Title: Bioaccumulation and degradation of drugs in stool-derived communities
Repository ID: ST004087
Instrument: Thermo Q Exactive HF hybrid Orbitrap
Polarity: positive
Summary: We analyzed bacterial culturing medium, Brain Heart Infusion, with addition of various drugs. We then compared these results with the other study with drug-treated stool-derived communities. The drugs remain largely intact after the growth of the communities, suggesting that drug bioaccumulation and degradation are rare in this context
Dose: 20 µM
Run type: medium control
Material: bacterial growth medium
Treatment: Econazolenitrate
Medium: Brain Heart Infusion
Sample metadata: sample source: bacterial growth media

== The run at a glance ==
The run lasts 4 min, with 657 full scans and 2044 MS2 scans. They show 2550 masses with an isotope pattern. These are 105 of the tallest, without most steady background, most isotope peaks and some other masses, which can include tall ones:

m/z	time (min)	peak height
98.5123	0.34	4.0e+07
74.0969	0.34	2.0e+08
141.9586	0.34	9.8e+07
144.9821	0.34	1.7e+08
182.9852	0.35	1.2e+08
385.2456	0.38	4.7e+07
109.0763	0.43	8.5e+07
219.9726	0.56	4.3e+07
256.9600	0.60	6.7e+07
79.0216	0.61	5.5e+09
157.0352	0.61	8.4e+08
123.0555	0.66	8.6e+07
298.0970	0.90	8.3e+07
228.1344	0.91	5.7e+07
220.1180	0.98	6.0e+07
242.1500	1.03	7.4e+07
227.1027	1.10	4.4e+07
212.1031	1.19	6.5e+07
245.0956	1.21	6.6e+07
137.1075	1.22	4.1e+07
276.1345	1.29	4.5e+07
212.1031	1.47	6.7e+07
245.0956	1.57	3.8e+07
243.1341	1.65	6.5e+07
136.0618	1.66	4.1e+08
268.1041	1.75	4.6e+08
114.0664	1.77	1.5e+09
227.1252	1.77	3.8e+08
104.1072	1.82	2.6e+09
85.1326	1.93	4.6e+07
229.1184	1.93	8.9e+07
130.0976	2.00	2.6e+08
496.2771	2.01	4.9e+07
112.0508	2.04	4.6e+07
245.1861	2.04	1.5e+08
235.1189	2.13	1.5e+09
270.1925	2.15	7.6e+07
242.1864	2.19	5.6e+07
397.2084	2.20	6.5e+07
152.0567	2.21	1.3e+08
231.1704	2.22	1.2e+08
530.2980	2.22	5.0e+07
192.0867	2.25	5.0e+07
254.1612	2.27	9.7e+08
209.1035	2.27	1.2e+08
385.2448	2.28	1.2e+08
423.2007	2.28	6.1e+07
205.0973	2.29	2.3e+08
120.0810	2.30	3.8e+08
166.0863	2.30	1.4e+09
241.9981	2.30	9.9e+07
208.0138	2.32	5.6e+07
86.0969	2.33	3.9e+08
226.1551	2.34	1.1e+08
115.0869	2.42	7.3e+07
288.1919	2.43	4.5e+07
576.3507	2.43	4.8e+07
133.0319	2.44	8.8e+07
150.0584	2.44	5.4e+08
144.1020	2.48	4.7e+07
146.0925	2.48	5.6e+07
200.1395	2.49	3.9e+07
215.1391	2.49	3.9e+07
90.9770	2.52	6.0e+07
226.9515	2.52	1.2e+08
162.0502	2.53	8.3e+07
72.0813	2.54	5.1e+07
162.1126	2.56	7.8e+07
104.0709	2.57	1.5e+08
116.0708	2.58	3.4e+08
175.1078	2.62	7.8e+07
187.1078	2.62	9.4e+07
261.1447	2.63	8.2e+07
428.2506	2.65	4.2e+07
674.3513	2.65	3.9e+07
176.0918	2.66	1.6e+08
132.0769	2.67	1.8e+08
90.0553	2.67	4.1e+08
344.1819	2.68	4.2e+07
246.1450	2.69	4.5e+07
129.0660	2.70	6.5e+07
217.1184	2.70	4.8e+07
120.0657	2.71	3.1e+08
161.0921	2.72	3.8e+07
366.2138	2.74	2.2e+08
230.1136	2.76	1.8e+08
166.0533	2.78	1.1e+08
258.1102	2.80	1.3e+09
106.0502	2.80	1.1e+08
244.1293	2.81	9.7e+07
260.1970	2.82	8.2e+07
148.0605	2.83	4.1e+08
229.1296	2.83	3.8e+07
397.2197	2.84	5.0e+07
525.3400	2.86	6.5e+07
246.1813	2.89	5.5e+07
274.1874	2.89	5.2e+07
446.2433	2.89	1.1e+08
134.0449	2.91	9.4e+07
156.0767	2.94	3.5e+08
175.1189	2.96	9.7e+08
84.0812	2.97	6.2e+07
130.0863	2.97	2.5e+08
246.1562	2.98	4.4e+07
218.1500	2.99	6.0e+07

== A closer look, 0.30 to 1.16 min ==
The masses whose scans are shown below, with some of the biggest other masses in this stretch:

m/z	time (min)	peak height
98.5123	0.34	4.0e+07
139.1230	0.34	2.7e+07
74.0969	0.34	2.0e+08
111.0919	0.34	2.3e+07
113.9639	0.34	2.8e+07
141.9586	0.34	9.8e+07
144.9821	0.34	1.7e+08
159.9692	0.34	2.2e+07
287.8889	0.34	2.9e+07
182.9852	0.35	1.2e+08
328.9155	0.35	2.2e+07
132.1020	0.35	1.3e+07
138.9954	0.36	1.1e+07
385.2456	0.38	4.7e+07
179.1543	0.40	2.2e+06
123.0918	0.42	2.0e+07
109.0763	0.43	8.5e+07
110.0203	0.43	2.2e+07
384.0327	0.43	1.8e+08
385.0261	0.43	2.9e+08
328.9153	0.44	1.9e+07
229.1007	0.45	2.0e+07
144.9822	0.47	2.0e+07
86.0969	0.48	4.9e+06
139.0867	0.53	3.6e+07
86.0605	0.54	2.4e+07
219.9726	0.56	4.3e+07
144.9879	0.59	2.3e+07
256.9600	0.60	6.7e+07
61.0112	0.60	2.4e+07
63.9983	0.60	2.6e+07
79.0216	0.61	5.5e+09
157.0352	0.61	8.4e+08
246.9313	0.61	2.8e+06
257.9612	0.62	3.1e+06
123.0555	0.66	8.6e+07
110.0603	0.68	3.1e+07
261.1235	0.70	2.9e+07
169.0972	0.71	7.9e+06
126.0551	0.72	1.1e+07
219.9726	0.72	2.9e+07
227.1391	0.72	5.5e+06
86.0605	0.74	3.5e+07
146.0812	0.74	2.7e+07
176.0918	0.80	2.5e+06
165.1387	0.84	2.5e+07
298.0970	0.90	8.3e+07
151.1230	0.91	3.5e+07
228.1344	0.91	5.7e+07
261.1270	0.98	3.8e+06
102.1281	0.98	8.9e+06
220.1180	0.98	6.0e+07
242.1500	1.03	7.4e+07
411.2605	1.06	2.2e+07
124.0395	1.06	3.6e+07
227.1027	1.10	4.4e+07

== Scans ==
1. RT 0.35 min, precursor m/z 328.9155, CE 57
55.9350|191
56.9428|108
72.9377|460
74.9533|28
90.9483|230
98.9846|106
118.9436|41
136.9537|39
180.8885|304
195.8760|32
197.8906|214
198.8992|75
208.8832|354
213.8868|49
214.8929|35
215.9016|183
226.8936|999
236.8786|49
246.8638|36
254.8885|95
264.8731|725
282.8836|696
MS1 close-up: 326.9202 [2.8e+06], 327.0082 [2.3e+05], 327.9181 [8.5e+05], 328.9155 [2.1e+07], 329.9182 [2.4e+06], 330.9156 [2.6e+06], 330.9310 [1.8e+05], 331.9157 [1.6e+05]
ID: Likely inorganic or metal-containing ion.

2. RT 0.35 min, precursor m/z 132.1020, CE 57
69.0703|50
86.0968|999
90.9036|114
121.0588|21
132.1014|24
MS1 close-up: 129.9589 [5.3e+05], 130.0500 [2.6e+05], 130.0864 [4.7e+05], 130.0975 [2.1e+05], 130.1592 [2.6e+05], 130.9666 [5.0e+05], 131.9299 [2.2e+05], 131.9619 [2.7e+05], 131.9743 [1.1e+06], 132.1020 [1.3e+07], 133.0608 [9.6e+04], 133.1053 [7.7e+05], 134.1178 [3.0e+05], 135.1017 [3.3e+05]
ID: C6H14NO2+; most likely C6H13NO2 as [M+H]+. No structure assigned. Likely class: Carboxylic acids and derivatives.
Peak assignments:
  69.0703 = C5H9+ loss of CH5NO2
  86.0968 = C5H12N+ loss of CH2O2
  132.1014 = C6H14NO2+ precursor

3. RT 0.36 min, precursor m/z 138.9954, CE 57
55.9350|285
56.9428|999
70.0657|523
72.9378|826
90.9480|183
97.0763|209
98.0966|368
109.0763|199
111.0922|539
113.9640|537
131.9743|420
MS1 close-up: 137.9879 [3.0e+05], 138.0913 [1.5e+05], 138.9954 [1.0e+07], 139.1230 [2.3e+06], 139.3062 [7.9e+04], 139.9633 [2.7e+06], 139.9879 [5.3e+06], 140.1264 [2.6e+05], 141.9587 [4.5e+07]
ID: Likely inorganic or metal-containing ion.

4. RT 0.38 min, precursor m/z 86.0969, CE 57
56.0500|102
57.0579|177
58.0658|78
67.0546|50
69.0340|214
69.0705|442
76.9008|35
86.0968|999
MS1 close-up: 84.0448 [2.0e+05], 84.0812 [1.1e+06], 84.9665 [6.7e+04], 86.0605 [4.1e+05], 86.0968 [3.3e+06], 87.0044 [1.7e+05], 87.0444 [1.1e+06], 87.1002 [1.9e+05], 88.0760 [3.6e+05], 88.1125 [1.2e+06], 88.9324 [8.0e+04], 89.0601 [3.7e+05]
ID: C5H12N+; most likely C5H11N as [M+H]+. No structure assigned.
Peak assignments:
  56.0500 = C3H6N+ loss of C2H6
  58.0658 = C3H8N+ loss of C2H4
  69.0705 = C5H9+ loss of NH3
  86.0968 = C5H12N+ precursor
Candidates for C5H11N [M+H]+, with the chance of each:
  pentan-2-imine, CCCC(C)=N (0.15)
  Piperidine, C1CCNCC1 (0.10)
  other (0.75)

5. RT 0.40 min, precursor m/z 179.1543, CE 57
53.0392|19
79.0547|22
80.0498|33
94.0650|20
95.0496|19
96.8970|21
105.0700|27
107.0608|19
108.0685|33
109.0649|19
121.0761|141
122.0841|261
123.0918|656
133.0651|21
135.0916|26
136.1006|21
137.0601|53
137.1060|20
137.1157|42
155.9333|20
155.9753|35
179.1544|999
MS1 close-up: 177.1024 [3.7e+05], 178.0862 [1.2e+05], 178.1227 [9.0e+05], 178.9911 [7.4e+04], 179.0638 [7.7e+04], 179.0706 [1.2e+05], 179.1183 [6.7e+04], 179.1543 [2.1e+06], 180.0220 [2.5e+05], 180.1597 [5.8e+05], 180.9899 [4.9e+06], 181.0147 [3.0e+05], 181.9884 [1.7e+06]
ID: C11H19N2+; most likely C11H18N2 as [M+H]+. No structure assigned.
Peak assignments:
  80.0498 = C5H6N+ loss of C6H13N
  105.0700 = C8H9+ loss of C3H10N2
  121.0761 = C7H9N2+ loss of C4H10
  122.0841 = C7H10N2+•
  123.0918 = C7H11N2+ loss of C4H8
  179.1544 = C11H19N2+ precursor

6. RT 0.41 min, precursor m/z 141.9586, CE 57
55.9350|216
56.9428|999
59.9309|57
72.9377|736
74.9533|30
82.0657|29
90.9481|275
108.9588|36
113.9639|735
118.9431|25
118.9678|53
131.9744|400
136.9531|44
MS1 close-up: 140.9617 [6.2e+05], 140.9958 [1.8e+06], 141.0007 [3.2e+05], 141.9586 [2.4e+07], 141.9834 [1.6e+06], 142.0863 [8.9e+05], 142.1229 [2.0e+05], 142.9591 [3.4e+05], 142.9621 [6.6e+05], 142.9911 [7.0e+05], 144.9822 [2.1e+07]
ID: Likely inorganic or metal-containing ion.

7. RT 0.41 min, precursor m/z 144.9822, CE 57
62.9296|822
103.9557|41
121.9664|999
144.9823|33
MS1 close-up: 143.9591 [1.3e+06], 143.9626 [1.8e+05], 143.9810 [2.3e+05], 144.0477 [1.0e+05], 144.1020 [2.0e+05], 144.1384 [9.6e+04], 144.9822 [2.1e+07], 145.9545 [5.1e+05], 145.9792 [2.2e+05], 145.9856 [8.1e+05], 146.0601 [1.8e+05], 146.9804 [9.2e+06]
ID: Likely inorganic or metal-containing ion.

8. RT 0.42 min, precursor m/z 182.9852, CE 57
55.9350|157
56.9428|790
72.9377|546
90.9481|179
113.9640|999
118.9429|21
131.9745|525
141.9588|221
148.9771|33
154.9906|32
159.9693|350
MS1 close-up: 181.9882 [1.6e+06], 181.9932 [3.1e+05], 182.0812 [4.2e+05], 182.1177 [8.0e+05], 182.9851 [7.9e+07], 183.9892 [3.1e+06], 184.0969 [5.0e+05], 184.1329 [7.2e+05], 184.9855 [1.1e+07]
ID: Likely inorganic or metal-containing ion.

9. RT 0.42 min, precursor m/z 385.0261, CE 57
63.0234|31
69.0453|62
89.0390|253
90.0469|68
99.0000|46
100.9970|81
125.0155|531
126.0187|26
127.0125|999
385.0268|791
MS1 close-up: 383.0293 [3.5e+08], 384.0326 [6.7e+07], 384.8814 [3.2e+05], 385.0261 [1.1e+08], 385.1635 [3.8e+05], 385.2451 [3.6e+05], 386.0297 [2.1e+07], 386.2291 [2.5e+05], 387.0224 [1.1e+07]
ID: Small ions: 89.0390 C7H5+, 69.0453 C3H5N2+. No formula scored well. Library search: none.

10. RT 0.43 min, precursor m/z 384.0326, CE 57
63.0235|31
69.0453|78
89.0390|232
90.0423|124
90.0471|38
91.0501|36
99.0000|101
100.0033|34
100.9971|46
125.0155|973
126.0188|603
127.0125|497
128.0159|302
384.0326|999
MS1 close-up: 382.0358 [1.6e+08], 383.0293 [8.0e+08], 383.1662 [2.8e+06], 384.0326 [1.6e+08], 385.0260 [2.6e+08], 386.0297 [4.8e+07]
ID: Small ions: 126.0188 C5H4NO3+, 89.0390 C7H5+, 69.0453 C3H5N2+. No formula scored well. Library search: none.

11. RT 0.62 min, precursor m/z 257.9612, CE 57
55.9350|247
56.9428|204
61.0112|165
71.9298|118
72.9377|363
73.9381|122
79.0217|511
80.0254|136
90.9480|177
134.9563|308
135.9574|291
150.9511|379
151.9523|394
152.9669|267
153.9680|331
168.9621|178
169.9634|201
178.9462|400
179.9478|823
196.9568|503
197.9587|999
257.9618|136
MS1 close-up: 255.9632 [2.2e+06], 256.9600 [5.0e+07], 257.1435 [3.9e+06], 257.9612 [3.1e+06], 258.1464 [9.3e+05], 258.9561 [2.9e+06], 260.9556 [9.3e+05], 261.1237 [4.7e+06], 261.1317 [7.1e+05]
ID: Likely inorganic or metal-containing ion.

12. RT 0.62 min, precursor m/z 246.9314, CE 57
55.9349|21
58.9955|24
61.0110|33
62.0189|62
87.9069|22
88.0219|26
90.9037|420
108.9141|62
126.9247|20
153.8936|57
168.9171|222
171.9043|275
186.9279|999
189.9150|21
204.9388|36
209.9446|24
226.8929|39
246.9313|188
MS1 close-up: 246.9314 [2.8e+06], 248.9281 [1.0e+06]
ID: Likely inorganic or metal-containing ion.

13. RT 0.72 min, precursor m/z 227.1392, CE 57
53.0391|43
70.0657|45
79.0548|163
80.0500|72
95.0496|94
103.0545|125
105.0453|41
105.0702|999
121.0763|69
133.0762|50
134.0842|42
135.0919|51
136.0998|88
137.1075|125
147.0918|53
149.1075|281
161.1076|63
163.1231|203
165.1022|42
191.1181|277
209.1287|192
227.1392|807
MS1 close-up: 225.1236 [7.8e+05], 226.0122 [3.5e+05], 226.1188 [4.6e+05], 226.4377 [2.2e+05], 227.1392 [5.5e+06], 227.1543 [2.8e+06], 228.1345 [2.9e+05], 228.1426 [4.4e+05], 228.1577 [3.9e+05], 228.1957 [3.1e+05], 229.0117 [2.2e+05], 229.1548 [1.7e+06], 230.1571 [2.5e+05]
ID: C11H19N2O3+; most likely C11H18N2O3 as [M+H]+. No structure assigned.
Peak assignments:
  53.0391 = C4H5+ loss of C7H14N2O3
  70.0657 = C4H8N+ loss of C7H11NO3
  79.0548 = C6H7+ loss of C5H12N2O3
  80.0500 = C5H6N+ loss of C6H13NO3
  95.0496 = C6H7O+ loss of C5H12N2O2
  103.0545 = C8H7+
  105.0453 = C6H5N2+
  105.0702 = C8H9+ loss of C3H10N2O3
  121.0763 = C7H9N2+ loss of C4H10O3
  133.0762 = C8H9N2+
  135.0919 = C8H11N2+ loss of C3H8O3
  137.1075 = C8H13N2+ loss of C3H6O3
  147.0918 = C9H11N2+
  149.1075 = C9H13N2+ loss of C2H6O3
  161.1076 = C10H13N2+
  163.1231 = C10H15N2+ loss of CH2O2 + H2O
  165.1022 = C9H13N2O+ loss of C2H6O2
  191.1181 = C11H15N2O+ loss of 2 H2O
  209.1287 = C11H17N2O2+ loss of H2O
  227.1392 = C11H19N2O3+ precursor

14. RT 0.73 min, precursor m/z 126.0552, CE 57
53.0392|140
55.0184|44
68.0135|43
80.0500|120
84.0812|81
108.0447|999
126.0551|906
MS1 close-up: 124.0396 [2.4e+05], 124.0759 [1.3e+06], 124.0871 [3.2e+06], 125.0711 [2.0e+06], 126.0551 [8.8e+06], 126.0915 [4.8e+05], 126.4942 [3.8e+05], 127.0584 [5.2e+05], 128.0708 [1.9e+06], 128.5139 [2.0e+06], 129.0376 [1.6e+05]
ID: C6H8NO2+; most likely C6H7NO2 as [M+H]+. No structure assigned. Likely class: Pyridines and derivatives.
Peak assignments:
  53.0392 = C4H5+ loss of C2H3NO2
  55.0184 = C3H3O+ loss of C3H5NO
  68.0135 = C3H2NO+ loss of C3H6O
  80.0500 = C5H6N+ loss of CH2O2
  108.0447 = C6H6NO+ loss of H2O
  126.0551 = C6H8NO2+ precursor

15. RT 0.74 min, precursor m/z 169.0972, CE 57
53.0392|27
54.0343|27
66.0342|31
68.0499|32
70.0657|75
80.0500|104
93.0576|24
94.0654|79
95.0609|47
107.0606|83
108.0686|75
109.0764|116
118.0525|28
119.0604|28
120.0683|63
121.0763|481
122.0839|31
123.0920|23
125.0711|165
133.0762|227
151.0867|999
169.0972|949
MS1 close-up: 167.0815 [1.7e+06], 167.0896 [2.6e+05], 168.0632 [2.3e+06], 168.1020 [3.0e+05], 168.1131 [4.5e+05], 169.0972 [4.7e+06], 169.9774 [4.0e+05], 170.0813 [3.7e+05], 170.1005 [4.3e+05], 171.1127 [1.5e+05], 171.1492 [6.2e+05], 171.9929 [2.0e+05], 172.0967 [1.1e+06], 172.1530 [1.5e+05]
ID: C8H13N2O2+; most likely C8H12N2O2 as [M+H]+. No structure assigned. Likely class: Diazines.
Peak assignments:
  70.0657 = C4H8N+ loss of C4H5NO2
  80.0500 = C5H6N+ loss of C3H7NO2
  94.0654 = C6H8N+ loss of C2H5NO2
  95.0609 = C5H7N2+ loss of C3H6O2
  107.0606 = C6H7N2+ loss of C2H6O2
  109.0764 = C6H9N2+ loss of C2H4O2
  121.0763 = C7H9N2+ loss of CH4O2
  125.0711 = C6H9N2O+ loss of C2H4O
  133.0762 = C8H9N2+ loss of 2 H2O
  151.0867 = C8H11N2O+ loss of H2O
  169.0972 = C8H13N2O2+ precursor
Candidates for C8H12N2O2 [M+H]+, with the chance of each:
  2-[5-(2-hydroxyethyl)pyrazin-2-yl]ethanol, OCCc1cnc(CCO)cn1 (0.24)
  2-[6-(2-hydroxyethyl)pyrazin-2-yl]ethanol, OCCc1cncc(CCO)n1 (0.15)
  2-[3-(2-hydroxyethyl)pyrazin-2-yl]ethanol, OCCc1nccnc1CCO (0.04)
  other (0.57)

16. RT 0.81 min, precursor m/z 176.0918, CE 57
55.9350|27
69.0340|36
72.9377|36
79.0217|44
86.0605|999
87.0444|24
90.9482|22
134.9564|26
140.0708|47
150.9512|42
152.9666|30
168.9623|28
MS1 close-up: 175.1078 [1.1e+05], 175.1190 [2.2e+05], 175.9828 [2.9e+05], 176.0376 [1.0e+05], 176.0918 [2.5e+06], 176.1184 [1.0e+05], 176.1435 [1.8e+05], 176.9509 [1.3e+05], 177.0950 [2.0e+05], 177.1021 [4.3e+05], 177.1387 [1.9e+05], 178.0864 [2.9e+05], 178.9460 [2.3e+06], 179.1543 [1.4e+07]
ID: Ion formula probably C7H14NO4+. This spectrum alone may not be enough to confirm it.
Peak assignments:
  86.0605 = C4H8NO+ loss of C3H6O3
  140.0708 = C7H10NO2+ loss of 2 H2O

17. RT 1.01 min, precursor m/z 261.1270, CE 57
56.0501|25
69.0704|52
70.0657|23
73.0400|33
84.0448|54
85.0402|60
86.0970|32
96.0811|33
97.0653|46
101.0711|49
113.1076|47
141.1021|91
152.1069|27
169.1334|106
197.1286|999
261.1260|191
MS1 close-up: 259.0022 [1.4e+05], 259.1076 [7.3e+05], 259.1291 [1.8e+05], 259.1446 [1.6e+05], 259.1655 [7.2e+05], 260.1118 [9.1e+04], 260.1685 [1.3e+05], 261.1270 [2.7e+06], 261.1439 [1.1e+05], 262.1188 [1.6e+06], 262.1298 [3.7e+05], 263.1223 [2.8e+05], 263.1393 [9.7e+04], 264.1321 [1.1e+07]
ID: C11H21N2O3S+; most likely C11H20N2O3S as [M+H]+. No structure assigned. Likely class: Carboxylic acids and derivatives.
Peak assignments:
  69.0704 = C5H9+ loss of C6H12N2O3S
  84.0448 = C4H6NO+ loss of C7H15NO2S
  85.0402 = C3H5N2O+ loss of C8H16O2S
  97.0653 = C6H9O+ loss of C5H12N2O2S
  101.0711 = C4H9N2O+ loss of C7H12O2S
  113.1076 = C6H13N2+ loss of C5H8O3S
  141.1021 = C7H13N2O+ loss of C4H8O2S
  169.1334 = C9H17N2O+ loss of C2H4O2S
  197.1286 = C10H17N2O2+ loss of CH4OS
  261.1260 = C11H21N2O3S+ precursor

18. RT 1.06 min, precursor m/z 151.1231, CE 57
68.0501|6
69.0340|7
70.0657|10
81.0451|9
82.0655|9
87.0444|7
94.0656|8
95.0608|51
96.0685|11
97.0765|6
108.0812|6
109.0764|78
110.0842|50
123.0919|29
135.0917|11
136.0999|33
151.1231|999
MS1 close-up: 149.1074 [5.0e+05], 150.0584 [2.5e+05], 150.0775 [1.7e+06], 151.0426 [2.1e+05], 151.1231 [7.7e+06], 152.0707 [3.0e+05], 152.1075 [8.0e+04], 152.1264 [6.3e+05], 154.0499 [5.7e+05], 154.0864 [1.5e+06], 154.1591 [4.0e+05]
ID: Composition C9H15N2+; not identified further.
Peak assignments:
  68.0501 = C4H6N+ loss of C5H9N
  70.0657 = C4H8N+ loss of C5H7N
  81.0451 = C4H5N2+ loss of C5H10
  82.0655 = C5H8N+ loss of C4H7N
  94.0656 = C6H8N+ loss of C3H7N
  95.0608 = C5H7N2+ loss of C4H8
  97.0765 = C5H9N2+ loss of C4H6
  108.0812 = C7H10N+ loss of C2H5N
  109.0764 = C6H9N2+ loss of C3H6
  123.0919 = C7H11N2+ loss of C2H4
  135.0917 = C8H11N2+ loss of CH4
  136.0999 = C8H12N2+•
  151.1231 = C9H15N2+ precursor

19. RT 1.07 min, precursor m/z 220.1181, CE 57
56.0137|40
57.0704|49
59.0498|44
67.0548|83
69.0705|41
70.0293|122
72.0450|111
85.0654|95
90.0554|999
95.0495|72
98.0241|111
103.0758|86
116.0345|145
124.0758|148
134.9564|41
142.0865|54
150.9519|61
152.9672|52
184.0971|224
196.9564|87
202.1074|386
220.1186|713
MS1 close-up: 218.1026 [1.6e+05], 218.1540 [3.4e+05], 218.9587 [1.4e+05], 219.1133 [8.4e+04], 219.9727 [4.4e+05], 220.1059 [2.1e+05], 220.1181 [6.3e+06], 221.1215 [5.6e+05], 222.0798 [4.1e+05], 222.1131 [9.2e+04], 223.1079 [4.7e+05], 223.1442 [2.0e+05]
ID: Neutral formula C9H17NO5 ([M+H]+); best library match pantothenic acid, SMILES CC(C)(CO)C(O)C(=O)NCCC(=O)O. Class: Organic oxygen compounds / Organooxygen compounds.
Peak assignments:
  57.0704 = C4H9+ loss of C5H9NO5
  59.0498 = C3H7O+ loss of C6H11NO4
  67.0548 = C5H7+ loss of C4H11NO5
  69.0705 = C5H9+ loss of C4H9NO5
  70.0293 = C3H4NO+ loss of C6H14O4
  72.0450 = C3H6NO+ loss of C6H12O4
  85.0654 = C5H9O+ loss of C4H9NO4
  90.0554 = C3H8NO2+ loss of C6H10O3
  95.0495 = C6H7O+
  98.0241 = C4H4NO2+
  103.0758 = C5H11O2+ from *C(O)C(C)(C)CO
  116.0345 = C4H6NO3+ from *C(=O)NCCC(=O)O
  124.0758 = C7H10NO+
  142.0865 = C7H12NO2+ loss of C2H6O3
  184.0971 = C9H14NO3+ loss of 2 H2O
  202.1074 = C9H16NO4+ loss of H2O
  220.1186 = C9H18NO5+ precursor

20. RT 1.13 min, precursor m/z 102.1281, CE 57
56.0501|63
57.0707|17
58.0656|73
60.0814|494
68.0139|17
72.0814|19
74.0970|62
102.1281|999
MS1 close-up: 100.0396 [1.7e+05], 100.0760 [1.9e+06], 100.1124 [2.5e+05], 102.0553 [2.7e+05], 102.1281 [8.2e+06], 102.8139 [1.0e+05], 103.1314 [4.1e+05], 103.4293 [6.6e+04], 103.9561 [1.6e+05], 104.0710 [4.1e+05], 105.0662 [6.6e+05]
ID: Composition C6H16N+; not identified further. Likely class: Organonitrogen compounds.
Peak assignments:
  58.0656 = C3H8N+ loss of C3H8
  60.0814 = C3H10N+ loss of C3H6
  74.0970 = C4H12N+ loss of C2H4
  102.1281 = C6H16N+ precursor

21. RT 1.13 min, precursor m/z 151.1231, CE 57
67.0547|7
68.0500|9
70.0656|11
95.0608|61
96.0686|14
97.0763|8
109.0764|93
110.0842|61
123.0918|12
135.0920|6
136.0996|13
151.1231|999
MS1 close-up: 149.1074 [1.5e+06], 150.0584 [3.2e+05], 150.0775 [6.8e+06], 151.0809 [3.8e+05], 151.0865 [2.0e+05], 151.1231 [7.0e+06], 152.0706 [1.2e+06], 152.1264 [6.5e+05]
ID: Composition C9H15N2+; not identified further.
Peak assignments:
  67.0547 = C5H7+ loss of C4H8N2
  68.0500 = C4H6N+ loss of C5H9N
  70.0656 = C4H8N+ loss of C5H7N
  95.0608 = C5H7N2+ loss of C4H8
  97.0763 = C5H9N2+ loss of C4H6
  109.0764 = C6H9N2+ loss of C3H6
  123.0918 = C7H11N2+ loss of C2H4
  135.0920 = C8H11N2+ loss of CH4
  136.0996 = C8H12N2+•
  151.1231 = C9H15N2+ precursor

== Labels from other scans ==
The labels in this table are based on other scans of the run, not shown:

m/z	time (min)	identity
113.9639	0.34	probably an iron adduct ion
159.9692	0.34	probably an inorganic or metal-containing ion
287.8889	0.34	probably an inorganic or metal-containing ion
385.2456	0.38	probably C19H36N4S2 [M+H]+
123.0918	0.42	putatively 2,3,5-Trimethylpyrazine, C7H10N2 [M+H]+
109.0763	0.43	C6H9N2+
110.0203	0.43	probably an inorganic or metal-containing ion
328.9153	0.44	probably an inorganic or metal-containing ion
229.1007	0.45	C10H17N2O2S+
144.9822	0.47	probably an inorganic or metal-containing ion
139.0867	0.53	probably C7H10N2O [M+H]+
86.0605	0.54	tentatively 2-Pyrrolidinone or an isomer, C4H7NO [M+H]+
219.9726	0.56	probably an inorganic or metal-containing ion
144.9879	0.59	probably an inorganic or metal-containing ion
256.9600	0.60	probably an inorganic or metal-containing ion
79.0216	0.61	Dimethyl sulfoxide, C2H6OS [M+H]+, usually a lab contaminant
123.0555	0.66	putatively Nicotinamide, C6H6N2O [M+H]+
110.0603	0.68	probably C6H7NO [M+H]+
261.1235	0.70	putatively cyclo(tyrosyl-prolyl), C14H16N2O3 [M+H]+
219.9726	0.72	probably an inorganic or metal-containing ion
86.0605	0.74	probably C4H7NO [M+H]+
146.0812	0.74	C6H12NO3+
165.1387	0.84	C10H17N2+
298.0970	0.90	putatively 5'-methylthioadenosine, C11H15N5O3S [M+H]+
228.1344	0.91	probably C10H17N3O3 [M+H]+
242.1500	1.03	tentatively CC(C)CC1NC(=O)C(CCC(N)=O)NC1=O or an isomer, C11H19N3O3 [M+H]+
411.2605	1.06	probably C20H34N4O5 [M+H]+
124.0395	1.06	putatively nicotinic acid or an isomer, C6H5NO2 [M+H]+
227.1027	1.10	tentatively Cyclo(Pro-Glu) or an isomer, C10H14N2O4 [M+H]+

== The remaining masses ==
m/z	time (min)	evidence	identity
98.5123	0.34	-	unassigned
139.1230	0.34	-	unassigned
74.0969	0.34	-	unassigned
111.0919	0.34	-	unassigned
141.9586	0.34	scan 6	probably an inorganic or metal-containing ion
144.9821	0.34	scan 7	probably an inorganic or metal-containing ion
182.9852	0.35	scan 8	probably an inorganic or metal-containing ion
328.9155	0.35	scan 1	probably an inorganic or metal-containing ion
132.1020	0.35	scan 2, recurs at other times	probably C6H13NO2 [M+H]+ (perhaps background, or a peak's tail)
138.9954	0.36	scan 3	probably an inorganic or metal-containing ion
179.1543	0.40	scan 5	probably C11H18N2 [M+H]+
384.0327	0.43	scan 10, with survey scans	probably an isotope peak of 381.0323
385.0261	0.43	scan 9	unassigned
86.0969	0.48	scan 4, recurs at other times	probably C5H11N [M+H]+ (perhaps background, or a peak's tail)
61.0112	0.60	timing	probably [M+H-H2O]+ of the molecule that gives 79.0216 (Dimethyl sulfoxide), usually a lab contaminant
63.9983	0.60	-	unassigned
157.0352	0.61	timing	probably [2M+H]+ of the molecule that gives 79.0216 (Dimethyl sulfoxide), usually a lab contaminant
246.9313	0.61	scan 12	probably an inorganic or metal-containing ion
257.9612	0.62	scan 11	probably an inorganic or metal-containing ion
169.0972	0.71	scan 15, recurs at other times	probably C8H12N2O2 [M+H]+ (perhaps background, or a peak's tail)
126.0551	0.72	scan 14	probably C6H7NO2 [M+H]+
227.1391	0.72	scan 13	probably C11H18N2O3 [M+H]+
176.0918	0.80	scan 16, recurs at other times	tentatively C7H14NO4+ (perhaps background, or a peak's tail)
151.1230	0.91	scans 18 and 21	C9H15N2+
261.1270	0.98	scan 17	probably C11H20N2O3S [M+H]+
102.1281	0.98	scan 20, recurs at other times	C6H16N+ (perhaps background, or a peak's tail)
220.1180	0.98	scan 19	putatively pantothenic acid, C9H17NO5 [M+H]+

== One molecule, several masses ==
- At 0.61 min, 3 masses probably come from one molecule, Dimethyl sulfoxide (C2H6OS), usually a lab contaminant: 79.0216 [M+H]+, 61.0112 [M+H-H2O]+ and 157.0352 [2M+H]+.